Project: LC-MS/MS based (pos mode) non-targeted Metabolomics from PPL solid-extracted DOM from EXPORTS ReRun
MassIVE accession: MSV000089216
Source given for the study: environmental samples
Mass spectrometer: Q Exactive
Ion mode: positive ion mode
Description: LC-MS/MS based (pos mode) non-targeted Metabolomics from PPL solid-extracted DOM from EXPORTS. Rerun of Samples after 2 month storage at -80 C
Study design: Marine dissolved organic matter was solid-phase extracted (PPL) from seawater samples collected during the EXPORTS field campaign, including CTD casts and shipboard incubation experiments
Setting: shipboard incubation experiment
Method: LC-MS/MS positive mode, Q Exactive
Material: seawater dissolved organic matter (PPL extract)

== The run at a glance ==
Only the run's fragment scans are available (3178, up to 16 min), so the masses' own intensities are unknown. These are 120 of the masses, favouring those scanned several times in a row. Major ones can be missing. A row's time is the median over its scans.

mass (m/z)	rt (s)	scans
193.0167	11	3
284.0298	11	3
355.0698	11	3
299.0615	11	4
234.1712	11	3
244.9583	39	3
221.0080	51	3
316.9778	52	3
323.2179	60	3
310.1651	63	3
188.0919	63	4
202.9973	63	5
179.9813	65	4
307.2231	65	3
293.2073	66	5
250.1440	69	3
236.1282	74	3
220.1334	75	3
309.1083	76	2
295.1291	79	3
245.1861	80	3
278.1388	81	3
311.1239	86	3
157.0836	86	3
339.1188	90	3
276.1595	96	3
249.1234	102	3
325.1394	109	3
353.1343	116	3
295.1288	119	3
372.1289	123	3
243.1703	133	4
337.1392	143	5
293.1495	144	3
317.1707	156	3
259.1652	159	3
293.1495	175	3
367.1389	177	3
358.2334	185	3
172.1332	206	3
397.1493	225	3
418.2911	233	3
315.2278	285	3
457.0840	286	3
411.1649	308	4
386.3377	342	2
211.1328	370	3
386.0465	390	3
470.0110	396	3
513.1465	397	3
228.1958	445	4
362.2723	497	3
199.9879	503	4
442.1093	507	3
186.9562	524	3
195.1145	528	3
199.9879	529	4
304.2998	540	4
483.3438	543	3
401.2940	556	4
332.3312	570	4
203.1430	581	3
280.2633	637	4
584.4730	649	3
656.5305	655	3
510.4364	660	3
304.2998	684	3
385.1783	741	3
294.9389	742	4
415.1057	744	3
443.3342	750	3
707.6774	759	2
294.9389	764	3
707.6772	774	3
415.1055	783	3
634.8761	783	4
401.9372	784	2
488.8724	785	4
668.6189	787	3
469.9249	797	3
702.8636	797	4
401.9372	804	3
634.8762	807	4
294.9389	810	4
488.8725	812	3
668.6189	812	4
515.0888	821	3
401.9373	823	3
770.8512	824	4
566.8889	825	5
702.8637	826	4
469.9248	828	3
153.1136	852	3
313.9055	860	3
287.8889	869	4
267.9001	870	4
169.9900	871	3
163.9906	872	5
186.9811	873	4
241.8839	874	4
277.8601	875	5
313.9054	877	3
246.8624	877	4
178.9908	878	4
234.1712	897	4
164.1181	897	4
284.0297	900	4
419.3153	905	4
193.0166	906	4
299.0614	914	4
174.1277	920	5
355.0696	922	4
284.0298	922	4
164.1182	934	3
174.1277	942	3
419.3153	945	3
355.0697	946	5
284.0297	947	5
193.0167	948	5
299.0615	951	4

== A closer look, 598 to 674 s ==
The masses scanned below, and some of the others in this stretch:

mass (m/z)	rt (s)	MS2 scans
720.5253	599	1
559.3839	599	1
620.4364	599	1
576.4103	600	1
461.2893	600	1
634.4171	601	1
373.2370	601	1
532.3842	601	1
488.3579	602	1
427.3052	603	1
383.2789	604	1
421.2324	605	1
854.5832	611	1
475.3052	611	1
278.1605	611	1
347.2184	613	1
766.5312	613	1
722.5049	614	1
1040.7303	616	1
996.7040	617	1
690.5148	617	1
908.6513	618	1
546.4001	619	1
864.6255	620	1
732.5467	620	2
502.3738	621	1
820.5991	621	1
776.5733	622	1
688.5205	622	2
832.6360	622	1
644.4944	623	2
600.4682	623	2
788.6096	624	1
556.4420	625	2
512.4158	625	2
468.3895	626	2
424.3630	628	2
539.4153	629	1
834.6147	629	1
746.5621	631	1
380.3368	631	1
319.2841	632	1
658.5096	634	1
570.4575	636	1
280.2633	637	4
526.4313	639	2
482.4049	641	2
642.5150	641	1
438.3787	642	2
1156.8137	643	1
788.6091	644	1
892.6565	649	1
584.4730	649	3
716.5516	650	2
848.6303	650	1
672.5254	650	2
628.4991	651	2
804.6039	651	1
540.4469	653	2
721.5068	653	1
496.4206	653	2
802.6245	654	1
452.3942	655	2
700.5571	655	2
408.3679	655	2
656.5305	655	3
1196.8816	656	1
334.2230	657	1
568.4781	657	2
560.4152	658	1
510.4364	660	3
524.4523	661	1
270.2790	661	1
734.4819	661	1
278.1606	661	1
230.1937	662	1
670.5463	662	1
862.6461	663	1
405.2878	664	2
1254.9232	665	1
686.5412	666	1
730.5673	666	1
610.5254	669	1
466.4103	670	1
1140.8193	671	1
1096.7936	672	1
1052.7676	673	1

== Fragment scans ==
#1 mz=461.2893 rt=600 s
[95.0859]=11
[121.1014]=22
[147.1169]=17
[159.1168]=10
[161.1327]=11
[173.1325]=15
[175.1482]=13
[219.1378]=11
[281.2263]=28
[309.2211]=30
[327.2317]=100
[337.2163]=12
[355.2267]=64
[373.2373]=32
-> Ion formula C27H41O6+; adduct and structure open.
Peak formulas, by exact mass: 95.0859 C7H11+; 121.1014 C9H13+; 147.1169 C11H15+; 159.1168 C12H15+; 161.1327 C12H17+; 173.1325 C13H17+; 175.1482 C13H19+; 219.1378 C14H19O2+; 281.2263 C21H29+; 309.2211 C22H29O+; 355.2267 C23H31O3+; 373.2373 C23H33O4+

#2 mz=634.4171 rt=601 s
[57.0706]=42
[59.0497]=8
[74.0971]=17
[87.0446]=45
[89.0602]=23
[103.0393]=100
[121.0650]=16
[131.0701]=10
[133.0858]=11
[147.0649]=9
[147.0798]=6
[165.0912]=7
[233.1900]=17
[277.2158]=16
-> C32H60NO11+; most likely C32H56O11 as [M+NH4]+. No structure assigned.
Ranked candidates for C32H56O11 [M+NH4]+: CC(C)(C)CC(C)(C)c1ccc(OCCOCCOCCOCCOCCOCCOCCOCCOCC(=O)O)cc1 (in silico) 0.09; CCCCCCCCc1ccccc1OCCOCCOCCOCCOCCOCCOCCOCCOCC(=O)O 0.06; CCCCCCCCc1ccc(OCCOCCOCCOCCOCCOCCOCCOCCOCC(=O)O)cc1 0.03; none of these 0.82
Peak formulas, by exact mass: 57.0706 C4H9+; 59.0497 C3H7O+; 87.0446 C4H7O2+; 89.0602 C4H9O2+; 103.0393 C4H7O3+; 121.0650 C8H9O+; 131.0701 C6H11O3+; 133.0858 C6H13O3+; 147.0649 C6H11O4+; 165.0912 C10H13O2+; 233.1900 C16H25O+

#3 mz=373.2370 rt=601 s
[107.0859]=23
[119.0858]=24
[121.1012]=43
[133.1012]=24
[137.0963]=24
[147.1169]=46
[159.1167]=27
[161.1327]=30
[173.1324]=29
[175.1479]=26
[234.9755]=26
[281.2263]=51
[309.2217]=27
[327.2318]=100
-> Mass differences fit CH2O2 to 327.2318, CH2O2 + H2O to 309.2217. Small ions: 161.1327 C12H17+, 147.1169 C11H15+, 137.0963 C9H13O+, 133.1012 C10H13+, 121.1012 C9H13+, 119.0858 C9H11+, 107.0859 C8H11+.

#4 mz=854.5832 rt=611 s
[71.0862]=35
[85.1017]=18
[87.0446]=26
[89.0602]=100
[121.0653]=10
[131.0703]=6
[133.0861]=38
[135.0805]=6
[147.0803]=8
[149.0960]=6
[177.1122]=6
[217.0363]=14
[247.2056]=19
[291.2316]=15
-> Tentatively CCCCCCCCCc1ccc(OCCOCCOCCOCCOCCOCCOCCOCCOCCOCCOCCOCCOCCOCCO)cc1 or a related isomer (C43H80O15, [M+NH4]+).
Ranked candidates for C43H80O15 [M+NH4]+: CCCCCCCCCc1ccc(OCCOCCOCCOCCOCCOCCOCCOCCOCCOCCOCCOCCOCCOCCO)cc1 0.33; CCC(C)CCC(CC)c1ccc(OCCOCCOCCOCCOCCOCCOCCOCCOCCOCCOCCOCCOCCOCCO)cc1 0.06; CCCCCCC(C)(C)c1ccc(OCCOCCOCCOCCOCCOCCOCCOCCOCCOCCOCCOCCOCCOCCO)cc1 0.04; none of these 0.57
Peak formulas, by exact mass: 71.0862 C5H11+; 85.1017 C6H13+; 87.0446 C4H7O2+; 89.0602 C4H9O2+; 121.0653 C8H9O+; 131.0703 C6H11O3+; 133.0861 C6H13O3+; 135.0805 C9H11O+; 147.0803 C10H11O+; 149.0960 C10H13O+; 177.1122 C8H17O4+; 247.2056 C17H27O+

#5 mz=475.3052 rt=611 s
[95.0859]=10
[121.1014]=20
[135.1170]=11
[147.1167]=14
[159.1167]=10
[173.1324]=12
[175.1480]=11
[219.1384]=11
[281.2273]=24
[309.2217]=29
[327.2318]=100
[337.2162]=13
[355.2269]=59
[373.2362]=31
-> C28H43O6+; most likely C28H42O6 as [M+H]+. No structure assigned.
Peak formulas, by exact mass: 95.0859 C7H11+; 121.1014 C9H13+; 135.1170 C10H15+; 147.1167 C11H15+; 159.1167 C12H15+; 173.1324 C13H17+; 175.1480 C13H19+; 219.1384 C14H19O2+; 281.2273 C21H29+; 309.2217 C22H29O+; 327.2318 C22H31O2+; 355.2269 C23H31O3+

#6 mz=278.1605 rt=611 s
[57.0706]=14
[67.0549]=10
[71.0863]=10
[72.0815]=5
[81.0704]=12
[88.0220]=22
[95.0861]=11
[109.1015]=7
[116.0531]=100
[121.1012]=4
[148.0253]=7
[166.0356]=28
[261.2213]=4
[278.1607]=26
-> Small ions: 109.1015 C8H13+, 95.0861 C7H11+, 81.0704 C6H9+. Candidate ion formulas, none certain: C13H28NOS2+, score 0.10.

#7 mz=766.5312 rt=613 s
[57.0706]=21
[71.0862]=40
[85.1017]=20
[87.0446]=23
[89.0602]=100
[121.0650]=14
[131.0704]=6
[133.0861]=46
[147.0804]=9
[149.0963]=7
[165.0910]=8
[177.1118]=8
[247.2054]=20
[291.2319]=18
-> Tentatively CCCCCCCCCc1ccc(OCCOCCOCCOCCOCCOCCOCCOCCOCCOCCOCCOCCO)cc1 or a related isomer (C39H72O13, [M+NH4]+).
Ranked candidates for C39H72O13 [M+NH4]+: CCCCCCCCCc1ccc(OCCOCCOCCOCCOCCOCCOCCOCCOCCOCCOCCOCCO)cc1 0.33; CCCCCCC(C)(C)c1ccc(OCCOCCOCCOCCOCCOCCOCCOCCOCCOCCOCCOCCO)cc1 0.04; none of these 0.63
Peak formulas, by exact mass: 57.0706 C4H9+; 71.0862 C5H11+; 85.1017 C6H13+; 87.0446 C4H7O2+; 89.0602 C4H9O2+; 121.0650 C8H9O+; 131.0704 C6H11O3+; 133.0861 C6H13O3+; 147.0804 C10H11O+; 149.0963 C10H13O+; 165.0910 C10H13O2+; 177.1118 C8H17O4+; 247.2054 C17H27O+; 291.2319 C19H31O2+

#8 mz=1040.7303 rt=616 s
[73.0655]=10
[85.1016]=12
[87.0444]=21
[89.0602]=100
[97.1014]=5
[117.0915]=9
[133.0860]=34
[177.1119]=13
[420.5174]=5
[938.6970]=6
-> Tentatively CCCCCCCCCCCCOCCOCCOCCOCCOCCOCCOCCOCCOCCOCCOCCOCCOCCOCCOCCOCCOCCOCCOCCO or a related isomer (C50H102O20, [M+NH4]+).
Peak formulas, by exact mass: 73.0655 C4H9O+; 85.1016 C6H13+; 87.0444 C4H7O2+; 89.0602 C4H9O2+; 97.1014 C7H13+; 117.0915 C6H13O2+; 133.0860 C6H13O3+; 177.1119 C8H17O4+

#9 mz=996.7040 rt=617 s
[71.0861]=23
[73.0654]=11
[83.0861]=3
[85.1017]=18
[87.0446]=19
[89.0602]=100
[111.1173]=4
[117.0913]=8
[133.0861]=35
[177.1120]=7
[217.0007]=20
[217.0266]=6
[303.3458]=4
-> C48H102NO19+; most likely C48H98O19 as [M+NH4]+. No structure assigned.
Peak formulas, by exact mass: 71.0861 C5H11+; 73.0654 C4H9O+; 85.1017 C6H13+; 87.0446 C4H7O2+; 89.0602 C4H9O2+; 117.0913 C6H13O2+; 133.0861 C6H13O3+; 177.1120 C8H17O4+

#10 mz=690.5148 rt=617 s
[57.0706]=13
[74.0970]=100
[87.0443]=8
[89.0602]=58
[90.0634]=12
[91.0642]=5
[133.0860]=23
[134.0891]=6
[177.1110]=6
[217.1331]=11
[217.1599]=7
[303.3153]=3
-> Small ions: 133.0860 C6H13O3+, 89.0602 C4H9O2+, 87.0443 C4H7O2+, 74.0970 C4H12N+.

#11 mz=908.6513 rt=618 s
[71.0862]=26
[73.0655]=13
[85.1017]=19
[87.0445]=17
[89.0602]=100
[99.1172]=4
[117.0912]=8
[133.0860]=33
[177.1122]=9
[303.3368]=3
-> Tentatively CCCCCCCCCCCCOCCOCCOCCOCCOCCOCCOCCOCCOCCOCCOCCOCCOCCOCCOCCOCCO or a related isomer (C44H90O17, [M+NH4]+).
Ranked candidates for C44H90O17 [M+NH4]+: CCCCCCCCCCCCOCCOCCOCCOCCOCCOCCOCCOCCOCCOCCOCCOCCOCCOCCOCCOCCO 0.25; none of these 0.75
Peak formulas, by exact mass: 71.0862 C5H11+; 73.0655 C4H9O+; 85.1017 C6H13+; 87.0445 C4H7O2+; 89.0602 C4H9O2+; 117.0912 C6H13O2+; 133.0860 C6H13O3+; 177.1122 C8H17O4+

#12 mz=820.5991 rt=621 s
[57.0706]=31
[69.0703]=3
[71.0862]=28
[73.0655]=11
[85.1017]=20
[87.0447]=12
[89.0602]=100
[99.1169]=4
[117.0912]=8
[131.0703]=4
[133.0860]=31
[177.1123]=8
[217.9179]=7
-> C40H86NO15+; most likely C40H82O15 as [M+NH4]+. No structure assigned.
Ranked candidates for C40H82O15 [M+NH4]+: CCCCCCCCCCCCOCCOCCOCCOCCOCCOCCOCCOCCOCCOCCOCCOCCOCCOCCO 0.42; none of these 0.58
Peak formulas, by exact mass: 57.0706 C4H9+; 71.0862 C5H11+; 73.0655 C4H9O+; 85.1017 C6H13+; 87.0447 C4H7O2+; 89.0602 C4H9O2+; 117.0912 C6H13O2+; 133.0860 C6H13O3+; 177.1123 C8H17O4+

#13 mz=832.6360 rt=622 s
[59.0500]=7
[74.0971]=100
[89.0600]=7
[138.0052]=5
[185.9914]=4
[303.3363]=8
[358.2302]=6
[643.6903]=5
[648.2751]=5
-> Small ions: 89.0600 C4H9O2+, 74.0971 C4H12N+.

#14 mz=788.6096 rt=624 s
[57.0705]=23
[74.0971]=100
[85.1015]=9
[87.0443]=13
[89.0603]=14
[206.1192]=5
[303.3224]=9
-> Ion formula probably C40H86NO13+.
Peak formulas, by exact mass: 57.0705 C4H9+; 85.1015 C6H13+; 87.0443 C4H7O2+; 89.0603 C4H9O2+

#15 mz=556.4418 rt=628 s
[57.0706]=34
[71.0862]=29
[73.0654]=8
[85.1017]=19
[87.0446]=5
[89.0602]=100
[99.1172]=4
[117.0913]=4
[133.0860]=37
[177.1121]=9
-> Likely Octaethylene glycol monododecyl ether, CCCCCCCCCCCCOCCOCCOCCOCCOCCOCCOCCOCCO or a close isomer (C28H58O9, [M+NH4]+).
Peak formulas, by exact mass: 57.0706 C4H9+; 71.0862 C5H11+; 73.0654 C4H9O+; 85.1017 C6H13+; 87.0446 C4H7O2+; 89.0602 C4H9O2+; 117.0913 C6H13O2+; 133.0860 C6H13O3+; 177.1121 C8H17O4+

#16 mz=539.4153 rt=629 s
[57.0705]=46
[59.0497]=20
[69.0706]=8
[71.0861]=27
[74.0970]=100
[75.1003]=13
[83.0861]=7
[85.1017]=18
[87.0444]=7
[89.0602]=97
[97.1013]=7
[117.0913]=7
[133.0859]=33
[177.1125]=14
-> Elutes with scan 15, and together they fit one molecule, C28H58O9, as [M+NH4]+ there and [M+H]+ here. That would make the ion C28H59O9+.
Peak formulas, by exact mass: 57.0705 C4H9+; 59.0497 C3H7O+; 69.0706 C5H9+; 71.0861 C5H11+; 83.0861 C6H11+; 85.1017 C6H13+; 87.0444 C4H7O2+; 89.0602 C4H9O2+; 97.1013 C7H13+; 117.0913 C6H13O2+; 133.0859 C6H13O3+; 177.1125 C8H17O4+

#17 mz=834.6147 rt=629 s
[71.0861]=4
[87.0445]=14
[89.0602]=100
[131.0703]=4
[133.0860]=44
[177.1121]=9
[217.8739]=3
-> Tentatively CCCCCCCCCCCCCOCCOCCOCCOCCOCCOCCOCCOCCOCCOCCOCCOCCOCCOCCO or a related isomer (C41H84O15, [M+NH4]+). Likely class: Organooxygen compounds.
Ranked candidates for C41H84O15 [M+NH4]+: CCCCCCCCCCCCCOCCOCCOCCOCCOCCOCCOCCOCCOCCOCCOCCOCCOCCOCCO 0.41; CC(C)CCCCCCCCCCOCCOCCOCCOCCOCCOCCOCCOCCOCCOCCOCCOCCOCCOCCO 0.13; none of these 0.46
Peak formulas, by exact mass: 87.0445 C4H7O2+; 89.0602 C4H9O2+; 133.0860 C6H13O3+; 177.1121 C8H17O4+

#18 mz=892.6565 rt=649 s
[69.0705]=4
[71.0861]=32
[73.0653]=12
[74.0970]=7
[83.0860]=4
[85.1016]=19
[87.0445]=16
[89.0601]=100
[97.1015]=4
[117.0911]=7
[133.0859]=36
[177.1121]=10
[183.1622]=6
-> Tentatively CCCCCCCCCCCCCCOCCOCCOCCOCCOCCOCCOCCOCCOCCOCCOCCOCCOCCOCCOCCO or a related isomer (C44H90O16, [M+NH4]+).
Ranked candidates for C44H90O16 [M+NH4]+: CCCCCCCCCCCCCCOCCOCCOCCOCCOCCOCCOCCOCCOCCOCCOCCOCCOCCOCCOCCO 0.33; none of these 0.67
Peak formulas, by exact mass: 69.0705 C5H9+; 71.0861 C5H11+; 73.0653 C4H9O+; 83.0860 C6H11+; 85.1016 C6H13+; 87.0445 C4H7O2+; 89.0601 C4H9O2+; 97.1015 C7H13+; 117.0911 C6H13O2+; 133.0859 C6H13O3+; 177.1121 C8H17O4+

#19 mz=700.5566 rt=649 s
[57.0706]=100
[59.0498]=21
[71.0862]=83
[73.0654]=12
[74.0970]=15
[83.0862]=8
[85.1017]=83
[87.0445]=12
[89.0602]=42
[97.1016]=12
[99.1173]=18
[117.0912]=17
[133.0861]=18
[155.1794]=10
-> C36H78NO11+; most likely C36H74O11 as [M+NH4]+. No structure assigned.
Peak formulas, by exact mass: 57.0706 C4H9+; 59.0498 C3H7O+; 71.0862 C5H11+; 73.0654 C4H9O+; 83.0862 C6H11+; 85.1017 C6H13+; 87.0445 C4H7O2+; 89.0602 C4H9O2+; 97.1016 C7H13+; 99.1173 C7H15+; 117.0912 C6H13O2+; 133.0861 C6H13O3+; 155.1794 C11H23+

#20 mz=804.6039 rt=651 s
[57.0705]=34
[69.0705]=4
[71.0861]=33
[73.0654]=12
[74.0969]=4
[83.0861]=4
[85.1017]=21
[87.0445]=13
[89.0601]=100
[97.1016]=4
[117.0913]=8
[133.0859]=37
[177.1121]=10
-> Tentatively CCCCCCCCCCCCCCOCCOCCOCCOCCOCCOCCOCCOCCOCCOCCOCCOCCOCCO or a related isomer (C40H82O14, [M+NH4]+). Likely class: Organooxygen compounds.
Peak formulas, by exact mass: 57.0705 C4H9+; 69.0705 C5H9+; 71.0861 C5H11+; 73.0654 C4H9O+; 83.0861 C6H11+; 85.1017 C6H13+; 87.0445 C4H7O2+; 89.0601 C4H9O2+; 97.1016 C7H13+; 117.0913 C6H13O2+; 133.0859 C6H13O3+; 177.1121 C8H17O4+

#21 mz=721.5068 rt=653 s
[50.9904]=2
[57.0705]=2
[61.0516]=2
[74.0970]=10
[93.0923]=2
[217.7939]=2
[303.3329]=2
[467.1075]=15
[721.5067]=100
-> Ion formula C36H74NaO12+; adduct and structure open. This ion alone may not settle the call.

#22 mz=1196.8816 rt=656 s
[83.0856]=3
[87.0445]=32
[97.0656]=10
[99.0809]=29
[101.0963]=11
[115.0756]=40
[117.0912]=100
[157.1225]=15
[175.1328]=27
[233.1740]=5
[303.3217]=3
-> Tentatively CC(O)COC(C)COC(C)COC(C)COC(C)COC(C)COC(C)COC(C)COC(C)COC(C)COC(C)COC(C)COC(C)COC(C)COC(C)COC(C)COC(C)COC(C)COC(C)COC(C)CO (C60H122O21, [M+NH4]+).
Ranked candidates for C60H122O21 [M+NH4]+: CC(O)COC(C)COC(C)COC(C)COC(C)COC(C)COC(C)COC(C)COC(C)COC(C)COC(C)COC(C)COC(C)COC(C)COC(C)COC(C)COC(C)COC(C)COC(C)COC(C)CO 0.65; none of these 0.35
Peak formulas, by exact mass: 87.0445 C4H7O2+; 97.0656 C6H9O+; 99.0809 C6H11O+; 101.0963 C6H13O+; 115.0756 C6H11O2+; 117.0912 C6H13O2+; 157.1225 C9H17O2+; 175.1328 C9H19O3+

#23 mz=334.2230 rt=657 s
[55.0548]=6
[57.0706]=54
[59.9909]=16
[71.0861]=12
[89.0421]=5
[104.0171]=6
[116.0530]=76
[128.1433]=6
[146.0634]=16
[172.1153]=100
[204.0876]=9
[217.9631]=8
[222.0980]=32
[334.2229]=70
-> Small ions: 128.1433 C8H18N+, 71.0861 C5H11+, 55.0548 C4H7+.

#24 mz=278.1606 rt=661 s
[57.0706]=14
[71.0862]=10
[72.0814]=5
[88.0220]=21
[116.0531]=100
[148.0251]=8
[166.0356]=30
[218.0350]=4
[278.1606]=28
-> Small ions: 72.0814 C4H10N+. Candidate ion formulas, none certain: C13H28NOS2+, score 0.17.

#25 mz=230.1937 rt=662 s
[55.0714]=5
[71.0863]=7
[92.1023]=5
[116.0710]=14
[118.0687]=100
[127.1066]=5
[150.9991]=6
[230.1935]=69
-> Ion formula probably C13H28NS+.
Peak formulas, by exact mass: 71.0863 C5H11+; 118.0687 C5H12NS+; 230.1935 precursor

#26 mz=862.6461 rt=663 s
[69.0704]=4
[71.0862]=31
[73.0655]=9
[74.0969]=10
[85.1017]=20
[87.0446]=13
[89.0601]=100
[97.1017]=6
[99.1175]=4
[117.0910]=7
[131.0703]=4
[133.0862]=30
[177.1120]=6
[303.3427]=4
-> C43H92NO15+; most likely C43H88O15 as [M+NH4]+. No structure assigned. Likely class: Organooxygen compounds.
Peak formulas, by exact mass: 69.0704 C5H9+; 71.0862 C5H11+; 73.0655 C4H9O+; 85.1017 C6H13+; 87.0446 C4H7O2+; 89.0601 C4H9O2+; 97.1017 C7H13+; 99.1175 C7H15+; 117.0910 C6H13O2+; 133.0862 C6H13O3+; 177.1120 C8H17O4+

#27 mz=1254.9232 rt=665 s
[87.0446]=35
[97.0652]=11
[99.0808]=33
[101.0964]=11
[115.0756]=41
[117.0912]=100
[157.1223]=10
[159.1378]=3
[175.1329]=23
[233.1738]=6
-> Likely CC(O)COC(C)COC(C)COC(C)COC(C)COC(C)COC(C)COC(C)COC(C)COC(C)COC(C)COC(C)COC(C)COC(C)COC(C)COC(C)COC(C)COC(C)COC(C)COC(C)COC(C)CO (C63H128O22, [M+NH4]+).
Ranked candidates for C63H128O22 [M+NH4]+: CC(O)COC(C)COC(C)COC(C)COC(C)COC(C)COC(C)COC(C)COC(C)COC(C)COC(C)COC(C)COC(C)COC(C)COC(C)COC(C)COC(C)COC(C)COC(C)COC(C)COC(C)CO 0.77; none of these 0.23
Peak formulas, by exact mass: 87.0446 C4H7O2+; 97.0652 C6H9O+; 99.0808 C6H11O+; 101.0964 C6H13O+; 115.0756 C6H11O2+; 117.0912 C6H13O2+; 157.1223 C9H17O2+; 175.1329 C9H19O3+

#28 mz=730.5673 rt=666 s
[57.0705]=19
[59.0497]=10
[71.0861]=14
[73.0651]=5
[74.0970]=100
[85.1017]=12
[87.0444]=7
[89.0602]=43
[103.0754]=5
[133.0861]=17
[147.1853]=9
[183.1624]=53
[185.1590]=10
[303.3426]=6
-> Ion formula probably C37H80NO12+. This spectrum alone may not be enough to confirm it.
Peak formulas, by exact mass: 57.0705 C4H9+; 59.0497 C3H7O+; 71.0861 C5H11+; 73.0651 C4H9O+; 85.1017 C6H13+; 87.0444 C4H7O2+; 89.0602 C4H9O2+; 103.0754 C5H11O2+; 133.0861 C6H13O3+

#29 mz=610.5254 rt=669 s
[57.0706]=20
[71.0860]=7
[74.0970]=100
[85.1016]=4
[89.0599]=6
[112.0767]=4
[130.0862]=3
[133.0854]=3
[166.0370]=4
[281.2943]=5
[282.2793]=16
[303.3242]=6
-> Ion formula probably C33H72NO8+. This spectrum alone may not be enough to confirm it.
Peak formulas, by exact mass: 57.0706 C4H9+; 71.0860 C5H11+; 85.1016 C6H13+; 282.2793 C18H36NO+

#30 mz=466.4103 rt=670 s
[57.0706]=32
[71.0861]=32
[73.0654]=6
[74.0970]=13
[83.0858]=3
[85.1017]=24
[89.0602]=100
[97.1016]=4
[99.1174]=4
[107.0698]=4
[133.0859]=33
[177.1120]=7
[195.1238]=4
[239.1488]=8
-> Tentatively CCCCCCCCCCCCCCCOCCOCCOCCOCCOCCO or a related isomer (C25H52O6, [M+NH4]+). Likely class: Organooxygen compounds.
Peak formulas, by exact mass: 57.0706 C4H9+; 71.0861 C5H11+; 73.0654 C4H9O+; 85.1017 C6H13+; 97.1016 C7H13+; 195.1238 C8H19O5+; 239.1488 C10H23O6+

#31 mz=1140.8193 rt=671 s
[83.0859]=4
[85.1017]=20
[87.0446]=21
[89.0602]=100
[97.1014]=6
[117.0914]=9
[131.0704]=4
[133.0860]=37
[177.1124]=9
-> Tentatively Polyethylene glycol cetyl ether, CCCCCCCCCCCCCCCCOCCOCCOCCOCCOCCOCCOCCOCCOCCOCCOCCOCCOCCOCCOCCOCCOCCOCCOCCOCCO or a related isomer (C56H114O21, [M+NH4]+).
Ranked candidates for C56H114O21 [M+NH4]+: Polyethylene glycol cetyl ether, CCCCCCCCCCCCCCCCOCCOCCOCCOCCOCCOCCOCCOCCOCCOCCOCCOCCOCCOCCOCCOCCOCCOCCOCCOCCO 0.37; none of these 0.63
Peak formulas, by exact mass: 83.0859 C6H11+; 85.1017 C6H13+; 87.0446 C4H7O2+; 89.0602 C4H9O2+; 97.1014 C7H13+; 117.0914 C6H13O2+; 133.0860 C6H13O3+; 177.1124 C8H17O4+

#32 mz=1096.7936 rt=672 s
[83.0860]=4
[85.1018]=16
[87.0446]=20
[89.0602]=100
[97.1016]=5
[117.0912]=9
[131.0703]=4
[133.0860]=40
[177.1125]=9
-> Tentatively CCCCCCCCCCCCCCCCOCCOCCOCCOCCOCCOCCOCCOCCOCCOCCOCCOCCOCCOCCOCCOCCOCCOCCOCCO or a related isomer (C54H110O20, [M+NH4]+).
Ranked candidates for C54H110O20 [M+NH4]+: CCCCCCCCCCCCCCCCOCCOCCOCCOCCOCCOCCOCCOCCOCCOCCOCCOCCOCCOCCOCCOCCOCCOCCOCCO 0.36; none of these 0.64
Peak formulas, by exact mass: 83.0860 C6H11+; 85.1018 C6H13+; 87.0446 C4H7O2+; 89.0602 C4H9O2+; 97.1016 C7H13+; 117.0912 C6H13O2+; 133.0860 C6H13O3+; 177.1125 C8H17O4+

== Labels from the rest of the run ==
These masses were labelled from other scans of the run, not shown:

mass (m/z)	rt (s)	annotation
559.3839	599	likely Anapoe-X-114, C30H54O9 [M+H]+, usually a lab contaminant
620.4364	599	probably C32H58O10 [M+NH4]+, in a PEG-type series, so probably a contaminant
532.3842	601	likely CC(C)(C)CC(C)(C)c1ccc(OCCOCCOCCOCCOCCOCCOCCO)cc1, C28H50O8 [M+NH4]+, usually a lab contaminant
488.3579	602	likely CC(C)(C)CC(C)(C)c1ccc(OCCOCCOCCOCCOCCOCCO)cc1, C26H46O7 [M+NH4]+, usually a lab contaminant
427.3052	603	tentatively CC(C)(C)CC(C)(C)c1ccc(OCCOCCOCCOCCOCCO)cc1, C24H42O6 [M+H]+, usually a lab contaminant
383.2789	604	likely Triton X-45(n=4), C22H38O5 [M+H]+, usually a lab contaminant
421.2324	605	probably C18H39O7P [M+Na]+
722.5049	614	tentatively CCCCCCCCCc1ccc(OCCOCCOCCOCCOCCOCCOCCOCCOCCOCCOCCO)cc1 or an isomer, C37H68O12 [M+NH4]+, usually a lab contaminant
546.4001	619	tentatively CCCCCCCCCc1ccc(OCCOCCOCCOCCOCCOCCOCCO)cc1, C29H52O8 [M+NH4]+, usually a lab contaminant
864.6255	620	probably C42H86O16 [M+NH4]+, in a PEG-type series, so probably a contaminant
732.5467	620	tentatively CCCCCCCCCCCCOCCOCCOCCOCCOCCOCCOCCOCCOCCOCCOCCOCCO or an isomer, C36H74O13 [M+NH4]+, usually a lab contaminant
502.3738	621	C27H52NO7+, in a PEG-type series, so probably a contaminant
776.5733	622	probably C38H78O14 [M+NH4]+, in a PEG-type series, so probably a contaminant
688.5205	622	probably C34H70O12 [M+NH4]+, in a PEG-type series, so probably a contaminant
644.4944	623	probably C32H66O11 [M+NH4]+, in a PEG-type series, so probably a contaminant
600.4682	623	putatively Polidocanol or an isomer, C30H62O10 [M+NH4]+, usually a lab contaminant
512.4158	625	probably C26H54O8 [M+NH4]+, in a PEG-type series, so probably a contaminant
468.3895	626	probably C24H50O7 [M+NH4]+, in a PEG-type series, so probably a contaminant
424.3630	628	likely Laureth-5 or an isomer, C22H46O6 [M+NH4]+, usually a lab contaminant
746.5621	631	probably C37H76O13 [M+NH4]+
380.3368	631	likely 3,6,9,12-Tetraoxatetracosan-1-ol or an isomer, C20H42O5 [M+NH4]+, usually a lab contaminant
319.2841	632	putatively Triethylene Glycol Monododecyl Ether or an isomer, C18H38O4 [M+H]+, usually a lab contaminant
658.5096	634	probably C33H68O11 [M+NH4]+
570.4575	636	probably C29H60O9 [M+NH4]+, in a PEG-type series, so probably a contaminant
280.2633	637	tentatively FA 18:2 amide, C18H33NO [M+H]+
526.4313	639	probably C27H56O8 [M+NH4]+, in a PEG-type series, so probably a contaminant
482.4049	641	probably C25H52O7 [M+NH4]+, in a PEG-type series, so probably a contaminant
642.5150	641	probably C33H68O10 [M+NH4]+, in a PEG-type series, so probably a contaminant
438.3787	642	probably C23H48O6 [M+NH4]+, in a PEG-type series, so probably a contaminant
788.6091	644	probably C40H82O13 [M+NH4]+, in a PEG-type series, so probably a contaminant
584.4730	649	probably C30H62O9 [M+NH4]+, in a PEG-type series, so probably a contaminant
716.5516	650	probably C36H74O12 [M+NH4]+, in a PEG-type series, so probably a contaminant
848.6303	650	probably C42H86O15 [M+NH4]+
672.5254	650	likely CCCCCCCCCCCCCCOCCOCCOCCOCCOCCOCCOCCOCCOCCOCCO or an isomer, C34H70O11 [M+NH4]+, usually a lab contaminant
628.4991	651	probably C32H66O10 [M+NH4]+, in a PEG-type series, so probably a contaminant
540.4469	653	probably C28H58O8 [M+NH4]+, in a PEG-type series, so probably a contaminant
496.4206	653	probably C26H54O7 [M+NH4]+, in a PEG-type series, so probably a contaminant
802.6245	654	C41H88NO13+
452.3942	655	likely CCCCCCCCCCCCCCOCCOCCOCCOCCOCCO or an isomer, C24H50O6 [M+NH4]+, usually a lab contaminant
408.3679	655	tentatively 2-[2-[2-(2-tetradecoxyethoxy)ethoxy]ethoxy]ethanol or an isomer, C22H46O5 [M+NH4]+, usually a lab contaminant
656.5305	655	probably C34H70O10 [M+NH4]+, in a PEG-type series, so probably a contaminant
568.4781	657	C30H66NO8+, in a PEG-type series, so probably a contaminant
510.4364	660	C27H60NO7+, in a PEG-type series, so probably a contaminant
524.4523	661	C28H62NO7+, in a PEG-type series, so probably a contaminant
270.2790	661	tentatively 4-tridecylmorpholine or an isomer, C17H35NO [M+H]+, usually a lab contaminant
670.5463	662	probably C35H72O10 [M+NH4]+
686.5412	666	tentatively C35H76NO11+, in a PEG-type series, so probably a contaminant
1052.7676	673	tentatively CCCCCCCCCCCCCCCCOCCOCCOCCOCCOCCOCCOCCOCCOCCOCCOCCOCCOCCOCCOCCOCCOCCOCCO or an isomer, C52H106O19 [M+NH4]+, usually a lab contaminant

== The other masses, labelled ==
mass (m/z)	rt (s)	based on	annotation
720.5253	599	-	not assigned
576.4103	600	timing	probably [M+NH4]+ of the molecule that gives 559.3839 (likely Anapoe-X-114), usually a lab contaminant
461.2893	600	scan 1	C27H41O6+
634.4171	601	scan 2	probably C32H56O11 [M+NH4]+
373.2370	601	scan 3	not assigned
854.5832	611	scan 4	tentatively CCCCCCCCCc1ccc(OCCOCCOCCOCCOCCOCCOCCOCCOCCOCCOCCOCCOCCOCCO)cc1 or an isomer, C43H80O15 [M+NH4]+, usually a lab contaminant
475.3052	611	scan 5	probably C28H42O6 [M+H]+
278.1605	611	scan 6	not assigned
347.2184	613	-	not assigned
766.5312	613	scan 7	tentatively CCCCCCCCCc1ccc(OCCOCCOCCOCCOCCOCCOCCOCCOCCOCCOCCOCCO)cc1 or an isomer, C39H72O13 [M+NH4]+, usually a lab contaminant
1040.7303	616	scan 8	tentatively CCCCCCCCCCCCOCCOCCOCCOCCOCCOCCOCCOCCOCCOCCOCCOCCOCCOCCOCCOCCOCCOCCOCCO or an isomer, C50H102O20 [M+NH4]+, usually a lab contaminant
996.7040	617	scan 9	probably C48H98O19 [M+NH4]+
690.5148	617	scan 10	not assigned
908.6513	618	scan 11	tentatively CCCCCCCCCCCCOCCOCCOCCOCCOCCOCCOCCOCCOCCOCCOCCOCCOCCOCCOCCOCCO or an isomer, C44H90O17 [M+NH4]+, usually a lab contaminant
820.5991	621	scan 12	probably C40H82O15 [M+NH4]+, in a PEG-type series, so probably a contaminant
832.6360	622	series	likely an ethoxylated polymer, in a series 44.026 Da apart in neutral mass
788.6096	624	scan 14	tentatively C40H86NO13+, in a PEG-type series, so probably a contaminant
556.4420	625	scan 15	likely Octaethylene glycol monododecyl ether or an isomer, C28H58O9 [M+NH4]+, usually a lab contaminant
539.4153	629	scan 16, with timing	probably [M+H]+ of the molecule that gives 556.4420 (likely Octaethylene glycol monododecyl ether or an isomer), usually a lab contaminant
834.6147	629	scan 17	tentatively CCCCCCCCCCCCCOCCOCCOCCOCCOCCOCCOCCOCCOCCOCCOCCOCCOCCOCCO or an isomer, C41H84O15 [M+NH4]+, usually a lab contaminant
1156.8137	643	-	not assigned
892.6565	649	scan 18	tentatively CCCCCCCCCCCCCCOCCOCCOCCOCCOCCOCCOCCOCCOCCOCCOCCOCCOCCOCCOCCO or an isomer, C44H90O16 [M+NH4]+, usually a lab contaminant
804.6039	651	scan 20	tentatively CCCCCCCCCCCCCCOCCOCCOCCOCCOCCOCCOCCOCCOCCOCCOCCOCCOCCO or an isomer, C40H82O14 [M+NH4]+, usually a lab contaminant
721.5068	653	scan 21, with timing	probably [M+Na]+ of the molecule that gives 716.5516 (C36H74O12), in a PEG-type series, so probably a contaminant
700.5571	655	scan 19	probably C36H74O11 [M+NH4]+, in a PEG-type series, so probably a contaminant
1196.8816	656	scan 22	tentatively CC(O)COC(C)COC(C)COC(C)COC(C)COC(C)COC(C)COC(C)COC(C)COC(C)COC(C)COC(C)COC(C)COC(C)COC(C)COC(C)COC(C)COC(C)COC(C)COC(C)CO, C60H122O21 [M+NH4]+, usually a lab contaminant
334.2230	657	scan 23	not assigned
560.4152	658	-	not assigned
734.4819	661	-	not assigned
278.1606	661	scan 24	not assigned
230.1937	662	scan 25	tentatively C13H28NS+
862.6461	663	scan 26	probably C43H88O15 [M+NH4]+
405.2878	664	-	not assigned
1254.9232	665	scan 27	likely CC(O)COC(C)COC(C)COC(C)COC(C)COC(C)COC(C)COC(C)COC(C)COC(C)COC(C)COC(C)COC(C)COC(C)COC(C)COC(C)COC(C)COC(C)COC(C)COC(C)COC(C)CO, C63H128O22 [M+NH4]+, usually a lab contaminant
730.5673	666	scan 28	tentatively C37H80NO12+, in a PEG-type series, so probably a contaminant
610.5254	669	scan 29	tentatively C33H72NO8+
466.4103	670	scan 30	tentatively CCCCCCCCCCCCCCCOCCOCCOCCOCCOCCO or an isomer, C25H52O6 [M+NH4]+, usually a lab contaminant
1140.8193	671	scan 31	tentatively Polyethylene glycol cetyl ether or an isomer, C56H114O21 [M+NH4]+, usually a lab contaminant
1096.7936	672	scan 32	tentatively CCCCCCCCCCCCCCCCOCCOCCOCCOCCOCCOCCOCCOCCOCCOCCOCCOCCOCCOCCOCCOCCOCCOCCOCCO or an isomer, C54H110O20 [M+NH4]+, usually a lab contaminant

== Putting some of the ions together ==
- At 599 s, 2 masses probably come from one molecule, likely Anapoe-X-114 (C30H54O9), usually a lab contaminant: 559.3839 [M+H]+ and 576.4103 [M+NH4]+.
- At 625 s, 2 masses probably come from one molecule, likely Octaethylene glycol monododecyl ether or an isomer (C28H58O9), usually a lab contaminant: 556.4420 [M+NH4]+ and 539.4153 [M+H]+.
- At 650 s, 2 masses probably come from one molecule, C36H74O12, in a PEG-type series, so probably a contaminant: 716.5516 [M+NH4]+ and 721.5068 [M+Na]+.